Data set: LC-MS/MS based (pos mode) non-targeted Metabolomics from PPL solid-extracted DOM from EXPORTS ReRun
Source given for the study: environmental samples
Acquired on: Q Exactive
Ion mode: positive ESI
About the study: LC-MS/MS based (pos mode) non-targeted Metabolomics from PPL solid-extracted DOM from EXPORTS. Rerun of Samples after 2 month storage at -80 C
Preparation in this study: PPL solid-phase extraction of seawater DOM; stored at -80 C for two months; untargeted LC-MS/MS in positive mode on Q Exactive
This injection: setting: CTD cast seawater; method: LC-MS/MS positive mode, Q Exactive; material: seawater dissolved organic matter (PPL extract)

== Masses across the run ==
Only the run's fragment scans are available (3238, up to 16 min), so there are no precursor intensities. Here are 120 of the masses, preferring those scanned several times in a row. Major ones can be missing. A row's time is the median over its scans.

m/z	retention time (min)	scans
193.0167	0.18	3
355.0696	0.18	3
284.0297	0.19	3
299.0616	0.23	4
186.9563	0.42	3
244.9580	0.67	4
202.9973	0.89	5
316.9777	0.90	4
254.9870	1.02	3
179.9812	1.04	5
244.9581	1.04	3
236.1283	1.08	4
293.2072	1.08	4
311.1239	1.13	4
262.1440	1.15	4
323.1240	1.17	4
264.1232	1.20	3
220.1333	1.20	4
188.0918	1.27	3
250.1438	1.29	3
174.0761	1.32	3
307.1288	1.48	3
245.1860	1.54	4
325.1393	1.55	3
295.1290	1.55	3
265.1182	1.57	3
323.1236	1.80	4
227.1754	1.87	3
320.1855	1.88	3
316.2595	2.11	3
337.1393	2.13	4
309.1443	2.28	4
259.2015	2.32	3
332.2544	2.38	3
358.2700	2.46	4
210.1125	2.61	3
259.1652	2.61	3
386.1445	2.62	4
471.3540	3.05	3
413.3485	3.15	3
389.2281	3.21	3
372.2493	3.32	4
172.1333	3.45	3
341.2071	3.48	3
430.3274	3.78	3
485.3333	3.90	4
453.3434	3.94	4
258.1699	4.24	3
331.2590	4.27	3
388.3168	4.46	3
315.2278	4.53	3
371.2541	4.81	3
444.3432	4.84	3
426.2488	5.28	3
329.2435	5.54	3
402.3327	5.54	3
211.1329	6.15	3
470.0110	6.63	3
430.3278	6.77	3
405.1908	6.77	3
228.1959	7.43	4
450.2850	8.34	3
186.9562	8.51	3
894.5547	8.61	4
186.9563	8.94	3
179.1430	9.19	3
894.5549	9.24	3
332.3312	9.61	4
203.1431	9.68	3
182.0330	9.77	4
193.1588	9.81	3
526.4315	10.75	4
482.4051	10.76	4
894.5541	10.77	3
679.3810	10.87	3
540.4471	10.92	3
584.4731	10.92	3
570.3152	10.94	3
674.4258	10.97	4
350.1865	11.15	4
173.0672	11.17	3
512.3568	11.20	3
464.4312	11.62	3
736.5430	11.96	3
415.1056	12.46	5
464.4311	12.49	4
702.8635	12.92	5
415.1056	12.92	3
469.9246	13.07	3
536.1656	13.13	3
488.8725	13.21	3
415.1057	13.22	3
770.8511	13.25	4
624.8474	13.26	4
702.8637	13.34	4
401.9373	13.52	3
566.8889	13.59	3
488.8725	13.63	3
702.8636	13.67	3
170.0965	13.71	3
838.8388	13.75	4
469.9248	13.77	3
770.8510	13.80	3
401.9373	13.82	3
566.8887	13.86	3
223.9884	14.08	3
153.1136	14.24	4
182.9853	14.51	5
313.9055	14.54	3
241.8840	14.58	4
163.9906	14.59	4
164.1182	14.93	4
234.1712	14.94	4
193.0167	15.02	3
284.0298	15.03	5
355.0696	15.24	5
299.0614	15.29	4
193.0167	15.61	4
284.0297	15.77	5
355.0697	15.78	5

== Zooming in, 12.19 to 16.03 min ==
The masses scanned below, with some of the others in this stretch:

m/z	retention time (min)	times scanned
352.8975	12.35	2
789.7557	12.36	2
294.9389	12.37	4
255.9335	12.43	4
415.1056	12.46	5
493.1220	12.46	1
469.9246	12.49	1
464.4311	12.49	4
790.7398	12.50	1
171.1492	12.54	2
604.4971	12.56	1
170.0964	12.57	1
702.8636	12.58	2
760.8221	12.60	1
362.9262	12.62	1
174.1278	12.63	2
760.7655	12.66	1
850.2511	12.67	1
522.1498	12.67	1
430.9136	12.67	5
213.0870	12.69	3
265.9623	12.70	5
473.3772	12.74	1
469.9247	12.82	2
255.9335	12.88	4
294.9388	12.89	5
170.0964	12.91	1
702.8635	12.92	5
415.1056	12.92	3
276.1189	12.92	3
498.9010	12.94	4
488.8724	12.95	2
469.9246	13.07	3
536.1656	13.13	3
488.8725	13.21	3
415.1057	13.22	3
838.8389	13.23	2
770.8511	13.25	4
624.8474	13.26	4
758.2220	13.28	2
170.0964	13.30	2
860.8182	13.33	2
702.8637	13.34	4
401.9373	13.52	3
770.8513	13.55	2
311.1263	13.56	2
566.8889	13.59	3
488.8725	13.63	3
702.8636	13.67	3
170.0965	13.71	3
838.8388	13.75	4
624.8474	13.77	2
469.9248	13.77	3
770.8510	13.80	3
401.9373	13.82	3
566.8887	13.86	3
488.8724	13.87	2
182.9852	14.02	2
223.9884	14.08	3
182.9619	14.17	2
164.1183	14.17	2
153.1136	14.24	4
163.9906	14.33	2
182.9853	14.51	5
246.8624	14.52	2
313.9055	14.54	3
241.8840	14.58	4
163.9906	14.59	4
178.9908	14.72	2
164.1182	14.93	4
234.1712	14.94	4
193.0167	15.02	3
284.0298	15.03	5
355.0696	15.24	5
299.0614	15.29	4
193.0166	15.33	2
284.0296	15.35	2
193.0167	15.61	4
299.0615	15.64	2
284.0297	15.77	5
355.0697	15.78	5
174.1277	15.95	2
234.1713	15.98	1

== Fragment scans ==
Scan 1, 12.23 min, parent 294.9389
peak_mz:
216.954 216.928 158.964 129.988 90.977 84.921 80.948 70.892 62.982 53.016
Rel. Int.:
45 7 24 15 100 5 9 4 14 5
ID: Reads as salt cluster ion. (p = 0.80)

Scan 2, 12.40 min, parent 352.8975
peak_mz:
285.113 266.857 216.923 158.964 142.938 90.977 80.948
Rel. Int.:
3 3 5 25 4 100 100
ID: Reads as inorganic or metal-containing ion. (p = 0.80)

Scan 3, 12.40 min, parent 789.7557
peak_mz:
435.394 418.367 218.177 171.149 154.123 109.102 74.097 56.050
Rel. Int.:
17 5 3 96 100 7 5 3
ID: Low-mass fragments fit 154.123 C9H16NO+, 109.102 C8H13+.

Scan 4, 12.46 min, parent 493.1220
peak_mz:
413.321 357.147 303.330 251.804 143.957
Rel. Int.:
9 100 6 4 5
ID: Tentative formulas, best first: C23H22N2NaO9+, score 0.13.

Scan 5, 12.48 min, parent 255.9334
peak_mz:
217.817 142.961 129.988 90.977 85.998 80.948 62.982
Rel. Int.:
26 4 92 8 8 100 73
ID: Reads as inorganic or metal-containing ion. (p = 0.80)

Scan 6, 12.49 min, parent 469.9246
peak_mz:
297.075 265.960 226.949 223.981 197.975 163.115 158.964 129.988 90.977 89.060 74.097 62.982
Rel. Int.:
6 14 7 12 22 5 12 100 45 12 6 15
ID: Reads as inorganic or metal-containing ion. (p = 0.80)

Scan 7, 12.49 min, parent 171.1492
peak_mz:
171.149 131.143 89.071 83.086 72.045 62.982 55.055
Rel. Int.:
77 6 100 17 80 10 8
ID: Ion C9H19N2O+, likely [M+H]+ of C9H18N2O; structure open. (p = 0.90).
Peak assignments:
- 55.055 = C4H7+
- 72.045 = C3H6NO+ loss of C6H13N
- 83.086 = C6H11+ loss of C3H8N2O
- 89.071 = C3H9N2O+ loss of C6H10
- 131.143 = C8H19O+ loss of CN2
- 171.149 = precursor
Candidates for C9H18N2O [M+H]+, with the chance of each:
- 3-Cyclohexyl-1,1-dimethylurea, CN(C)C(=O)NC1CCCCC1 (19%)
- not listed (81%)

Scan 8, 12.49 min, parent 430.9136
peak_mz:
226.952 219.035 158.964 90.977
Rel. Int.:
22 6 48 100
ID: Reads as salt cluster ion. (p = 0.84)

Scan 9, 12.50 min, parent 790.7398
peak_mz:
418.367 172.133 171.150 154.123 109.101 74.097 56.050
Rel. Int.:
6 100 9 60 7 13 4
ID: Low-mass fragments fit 172.133 C9H18NO2+, 171.150 C9H19N2O+, 109.101 C8H13+, 74.097 C4H12N+.

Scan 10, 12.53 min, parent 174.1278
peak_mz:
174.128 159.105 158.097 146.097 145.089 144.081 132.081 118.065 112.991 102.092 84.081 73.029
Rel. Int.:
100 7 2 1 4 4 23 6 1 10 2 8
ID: Likely 2,2,4-Trimethyl-1,2-dihydroquinoline, CC1=CC(C)(C)Nc2ccccc21 (C12H15N, [M+H]+). (p = 0.76). Class: Quinolines and derivatives.
Peak assignments:
- 84.081 = C5H10N+ loss of C7H6
- 118.065 = C8H8N+ loss of C4H8
- 132.081 = C9H10N+ loss of C3H6
- 144.081 = C10H10N+ loss of C2H6
- 145.089 = C10H11N+•
- 146.097 = C10H12N+ loss of C2H4
- 158.097 = C11H12N+ loss of CH4
- 159.105 = C11H13N+•
- 174.128 = precursor
Candidates for C12H15N [M+H]+, with the chance of each:
- 2,2,4-Trimethyl-1,2-dihydroquinoline, CC1=CC(C)(C)Nc2ccccc21 (76%)
- not listed (24%)

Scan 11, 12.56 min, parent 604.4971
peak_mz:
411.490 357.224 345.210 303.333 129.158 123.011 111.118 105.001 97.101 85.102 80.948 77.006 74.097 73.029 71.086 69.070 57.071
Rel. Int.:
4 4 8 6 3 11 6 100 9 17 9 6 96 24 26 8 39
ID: Tentative composition C34H70NO5S+. (p = 0.64).
Peak assignments:
- 57.071 = C4H9+
- 69.070 = C5H9+
- 71.086 = C5H11+
- 73.029 = C3H5O2+
- 77.006 = C2H5OS+
- 85.102 = C6H13+
- 97.101 = C7H13+
- 105.001 = C3H5O2S+
- 111.118 = C8H15+
- 123.011 = C3H7O3S+

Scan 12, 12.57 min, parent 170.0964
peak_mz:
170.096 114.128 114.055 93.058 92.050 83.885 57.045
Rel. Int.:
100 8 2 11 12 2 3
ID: Composition C12H12N+; not identified further. (p = 0.98). Class: Benzene and substituted derivatives. This scan alone may not settle the call.
Peak assignments:
- 92.050 = C6H6N+ loss of C6H6
- 93.058 = C6H7N+•
- 170.096 = precursor

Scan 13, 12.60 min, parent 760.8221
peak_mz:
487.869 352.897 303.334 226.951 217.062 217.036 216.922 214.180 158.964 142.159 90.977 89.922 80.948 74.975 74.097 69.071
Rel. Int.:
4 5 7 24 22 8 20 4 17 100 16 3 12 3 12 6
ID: Low-mass fragments fit 142.159 C9H20N+, 74.097 C4H12N+.

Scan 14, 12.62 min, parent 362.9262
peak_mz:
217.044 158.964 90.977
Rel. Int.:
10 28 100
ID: Reads as salt cluster ion. (p = 0.80)

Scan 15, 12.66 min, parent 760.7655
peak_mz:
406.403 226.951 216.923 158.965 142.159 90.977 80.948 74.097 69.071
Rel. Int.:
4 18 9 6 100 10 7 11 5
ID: Low-mass fragments fit 142.159 C9H20N+, 74.097 C4H12N+.

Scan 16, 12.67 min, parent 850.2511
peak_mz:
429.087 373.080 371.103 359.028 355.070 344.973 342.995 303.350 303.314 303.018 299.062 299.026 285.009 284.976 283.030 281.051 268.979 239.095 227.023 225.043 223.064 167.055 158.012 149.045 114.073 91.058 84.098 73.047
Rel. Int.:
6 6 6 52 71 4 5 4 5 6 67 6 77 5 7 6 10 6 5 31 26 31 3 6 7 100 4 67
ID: Reads as siloxane background ion. (p = 0.95)

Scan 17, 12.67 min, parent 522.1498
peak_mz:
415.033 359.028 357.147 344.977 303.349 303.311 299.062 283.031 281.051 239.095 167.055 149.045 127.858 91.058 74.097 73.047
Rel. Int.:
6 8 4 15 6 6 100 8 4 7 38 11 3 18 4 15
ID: Reads as siloxane background ion. (p = 0.95)

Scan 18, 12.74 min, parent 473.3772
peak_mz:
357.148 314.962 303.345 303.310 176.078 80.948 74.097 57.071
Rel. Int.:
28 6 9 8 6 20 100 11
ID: Low-mass fragments fit 74.097 C4H12N+. Tentative formulas, best first: C26H53N2O3S+, score 0.08.

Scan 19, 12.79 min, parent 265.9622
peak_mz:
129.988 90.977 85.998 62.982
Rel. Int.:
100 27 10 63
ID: Reads as inorganic or metal-containing ion. (p = 0.80)

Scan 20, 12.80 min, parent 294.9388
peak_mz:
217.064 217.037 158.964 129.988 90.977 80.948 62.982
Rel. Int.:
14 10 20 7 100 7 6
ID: Reads as salt cluster ion. (p = 0.80)

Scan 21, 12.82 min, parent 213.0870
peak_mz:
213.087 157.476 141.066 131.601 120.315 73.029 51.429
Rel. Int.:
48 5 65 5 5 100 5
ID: Ion C9H13N2O4+, likely [M+H]+ of C9H12N2O4; structure open. (p = 0.84).
Peak assignments:
- 73.029 = C3H5O2+
- 141.066 = C6H9N2O2+ loss of C3H4O2
- 213.087 = precursor
Candidates for C9H12N2O4 [M+H]+, with the chance of each:
- 3-[3-(2-carboxyethyl)imidazol-3-ium-1-yl]propanoic acid, O=C([O-])CC[n+]1ccn(CCC(=O)O)c1 (15%)
- not listed (85%)

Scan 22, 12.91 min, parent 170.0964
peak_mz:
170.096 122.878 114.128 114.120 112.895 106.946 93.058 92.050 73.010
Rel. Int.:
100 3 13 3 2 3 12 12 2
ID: Composition C12H12N+; not identified further. This scan alone may not settle the call.

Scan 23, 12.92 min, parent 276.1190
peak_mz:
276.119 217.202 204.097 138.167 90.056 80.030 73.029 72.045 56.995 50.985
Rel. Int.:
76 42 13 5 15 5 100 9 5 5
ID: Low-mass fragments fit 73.029 C3H5O2+, 72.045 C3H6NO+.

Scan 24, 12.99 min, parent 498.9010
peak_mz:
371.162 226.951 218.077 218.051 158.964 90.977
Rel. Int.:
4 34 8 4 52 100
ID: Reads as salt cluster ion. (p = 0.96)

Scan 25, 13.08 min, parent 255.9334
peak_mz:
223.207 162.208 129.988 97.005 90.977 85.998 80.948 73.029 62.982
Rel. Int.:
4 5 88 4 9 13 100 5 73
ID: Reads as inorganic or metal-containing ion. (p = 0.80)

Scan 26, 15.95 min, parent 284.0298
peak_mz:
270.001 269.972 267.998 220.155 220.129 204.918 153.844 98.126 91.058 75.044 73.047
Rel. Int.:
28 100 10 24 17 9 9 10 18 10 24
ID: Reads as inorganic or metal-containing ion. This scan alone may not settle the call. (p = 0.78)

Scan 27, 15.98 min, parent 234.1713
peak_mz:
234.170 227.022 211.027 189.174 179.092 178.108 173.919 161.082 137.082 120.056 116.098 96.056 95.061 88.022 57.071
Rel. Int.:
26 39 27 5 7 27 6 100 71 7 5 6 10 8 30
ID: Ion C12H20N5+, likely [M+H]+ of C12H19N5; structure open. (p = 0.75).
Peak assignments:
- 57.071 = C4H9+
- 95.061 = C5H7N2+
- 96.056 = C4H6N3+
- 120.056 = C6H6N3+
- 137.082 = C6H9N4+ loss of C6H11N
- 161.082 = C8H9N4+ loss of C4H11N
- 234.170 = precursor

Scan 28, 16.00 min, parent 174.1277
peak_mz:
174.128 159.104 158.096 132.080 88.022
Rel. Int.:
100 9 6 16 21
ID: Ion C12H16N+, likely [M+H]+ of C12H15N; structure open. (p = 0.97).
Peak assignments:
- 132.080 = C9H10N+ loss of C3H6
- 158.096 = C11H12N+ loss of CH4
- 159.104 = C11H13N+•
- 174.128 = precursor
Candidates for C12H15N [M+H]+, with the chance of each:
- 2,2,4-Trimethyl-1,2-dihydroquinoline, CC1=CC(C)(C)Nc2ccccc21 (31%)
- N,N-dimethyl-5,8-dihydronaphthalen-1-amine, CN(C)c1cccc2c1CC=CC2 (9%)
- 4-propan-2-yl-7,8-dihydroquinoline, CC(C)c1ccnc2c1C=CCC2 (3%)
- not listed (57%)

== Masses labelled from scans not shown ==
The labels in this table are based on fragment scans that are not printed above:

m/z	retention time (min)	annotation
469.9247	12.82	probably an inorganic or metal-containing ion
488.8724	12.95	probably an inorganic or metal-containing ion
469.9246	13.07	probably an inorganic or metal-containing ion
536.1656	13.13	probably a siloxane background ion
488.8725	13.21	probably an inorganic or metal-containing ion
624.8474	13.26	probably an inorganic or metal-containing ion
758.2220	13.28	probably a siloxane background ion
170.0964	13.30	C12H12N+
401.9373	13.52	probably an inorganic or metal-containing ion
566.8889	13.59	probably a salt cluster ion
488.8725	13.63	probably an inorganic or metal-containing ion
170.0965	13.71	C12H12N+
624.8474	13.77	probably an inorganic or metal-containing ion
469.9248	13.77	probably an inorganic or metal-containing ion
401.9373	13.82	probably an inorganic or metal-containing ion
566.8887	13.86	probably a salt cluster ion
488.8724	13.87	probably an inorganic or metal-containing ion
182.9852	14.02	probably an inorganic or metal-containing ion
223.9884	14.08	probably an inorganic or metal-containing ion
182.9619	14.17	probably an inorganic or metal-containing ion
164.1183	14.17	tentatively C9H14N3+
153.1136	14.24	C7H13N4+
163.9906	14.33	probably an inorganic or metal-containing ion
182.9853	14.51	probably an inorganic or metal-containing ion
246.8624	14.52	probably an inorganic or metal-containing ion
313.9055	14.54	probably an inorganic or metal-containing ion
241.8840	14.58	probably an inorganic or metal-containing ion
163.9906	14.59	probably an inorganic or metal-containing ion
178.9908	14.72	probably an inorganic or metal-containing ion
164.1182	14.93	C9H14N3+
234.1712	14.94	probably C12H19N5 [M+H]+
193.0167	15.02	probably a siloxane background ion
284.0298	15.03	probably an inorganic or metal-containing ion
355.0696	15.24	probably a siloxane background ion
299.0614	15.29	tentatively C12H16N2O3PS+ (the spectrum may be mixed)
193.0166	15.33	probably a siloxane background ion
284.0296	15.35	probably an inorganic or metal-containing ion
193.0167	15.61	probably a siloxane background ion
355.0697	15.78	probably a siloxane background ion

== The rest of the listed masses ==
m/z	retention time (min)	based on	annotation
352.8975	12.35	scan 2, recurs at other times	probably an inorganic or metal-containing ion (perhaps background, or a peak's tail)
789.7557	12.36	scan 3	unknown
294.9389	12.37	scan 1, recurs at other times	probably a salt cluster ion (perhaps background, or a peak's tail)
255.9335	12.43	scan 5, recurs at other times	probably an inorganic or metal-containing ion (perhaps background, or a peak's tail)
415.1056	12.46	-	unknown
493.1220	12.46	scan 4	unknown
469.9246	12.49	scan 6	probably an inorganic or metal-containing ion
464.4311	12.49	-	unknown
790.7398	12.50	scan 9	unknown
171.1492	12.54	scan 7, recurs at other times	probably C9H18N2O [M+H]+ (perhaps background, or a peak's tail)
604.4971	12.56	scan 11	tentatively C34H70NO5S+
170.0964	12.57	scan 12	probably C12H12N+
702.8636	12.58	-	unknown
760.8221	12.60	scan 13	unknown
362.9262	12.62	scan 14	probably a salt cluster ion
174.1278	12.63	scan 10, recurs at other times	likely 2,2,4-Trimethyl-1,2-dihydroquinoline, C12H15N [M+H]+, usually a lab contaminant (perhaps background, or a peak's tail)
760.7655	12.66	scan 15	unknown
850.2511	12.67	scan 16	probably a siloxane background ion
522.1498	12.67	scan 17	probably a siloxane background ion
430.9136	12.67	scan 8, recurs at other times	probably a salt cluster ion (perhaps background, or a peak's tail)
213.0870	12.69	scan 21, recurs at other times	probably C9H12N2O4 [M+H]+ (perhaps background, or a peak's tail)
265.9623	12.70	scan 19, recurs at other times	probably an inorganic or metal-containing ion (perhaps background, or a peak's tail)
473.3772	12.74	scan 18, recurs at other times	unknown (perhaps background, or a peak's tail)
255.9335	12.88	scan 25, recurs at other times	probably an inorganic or metal-containing ion (perhaps background, or a peak's tail)
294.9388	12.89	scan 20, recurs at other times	probably a salt cluster ion (perhaps background, or a peak's tail)
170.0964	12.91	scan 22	probably C12H12N+
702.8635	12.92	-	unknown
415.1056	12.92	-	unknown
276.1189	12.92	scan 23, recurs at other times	unknown (perhaps background, or a peak's tail)
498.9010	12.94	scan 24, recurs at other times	probably a salt cluster ion (perhaps background, or a peak's tail)
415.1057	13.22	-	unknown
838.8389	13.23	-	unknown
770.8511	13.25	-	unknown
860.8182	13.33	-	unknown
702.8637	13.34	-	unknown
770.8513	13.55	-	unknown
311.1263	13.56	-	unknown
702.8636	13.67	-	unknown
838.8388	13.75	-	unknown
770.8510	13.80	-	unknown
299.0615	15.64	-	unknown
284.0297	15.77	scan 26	probably an inorganic or metal-containing ion
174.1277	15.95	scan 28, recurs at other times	probably C12H15N [M+H]+ (perhaps background, or a peak's tail)
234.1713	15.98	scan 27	probably C12H19N5 [M+H]+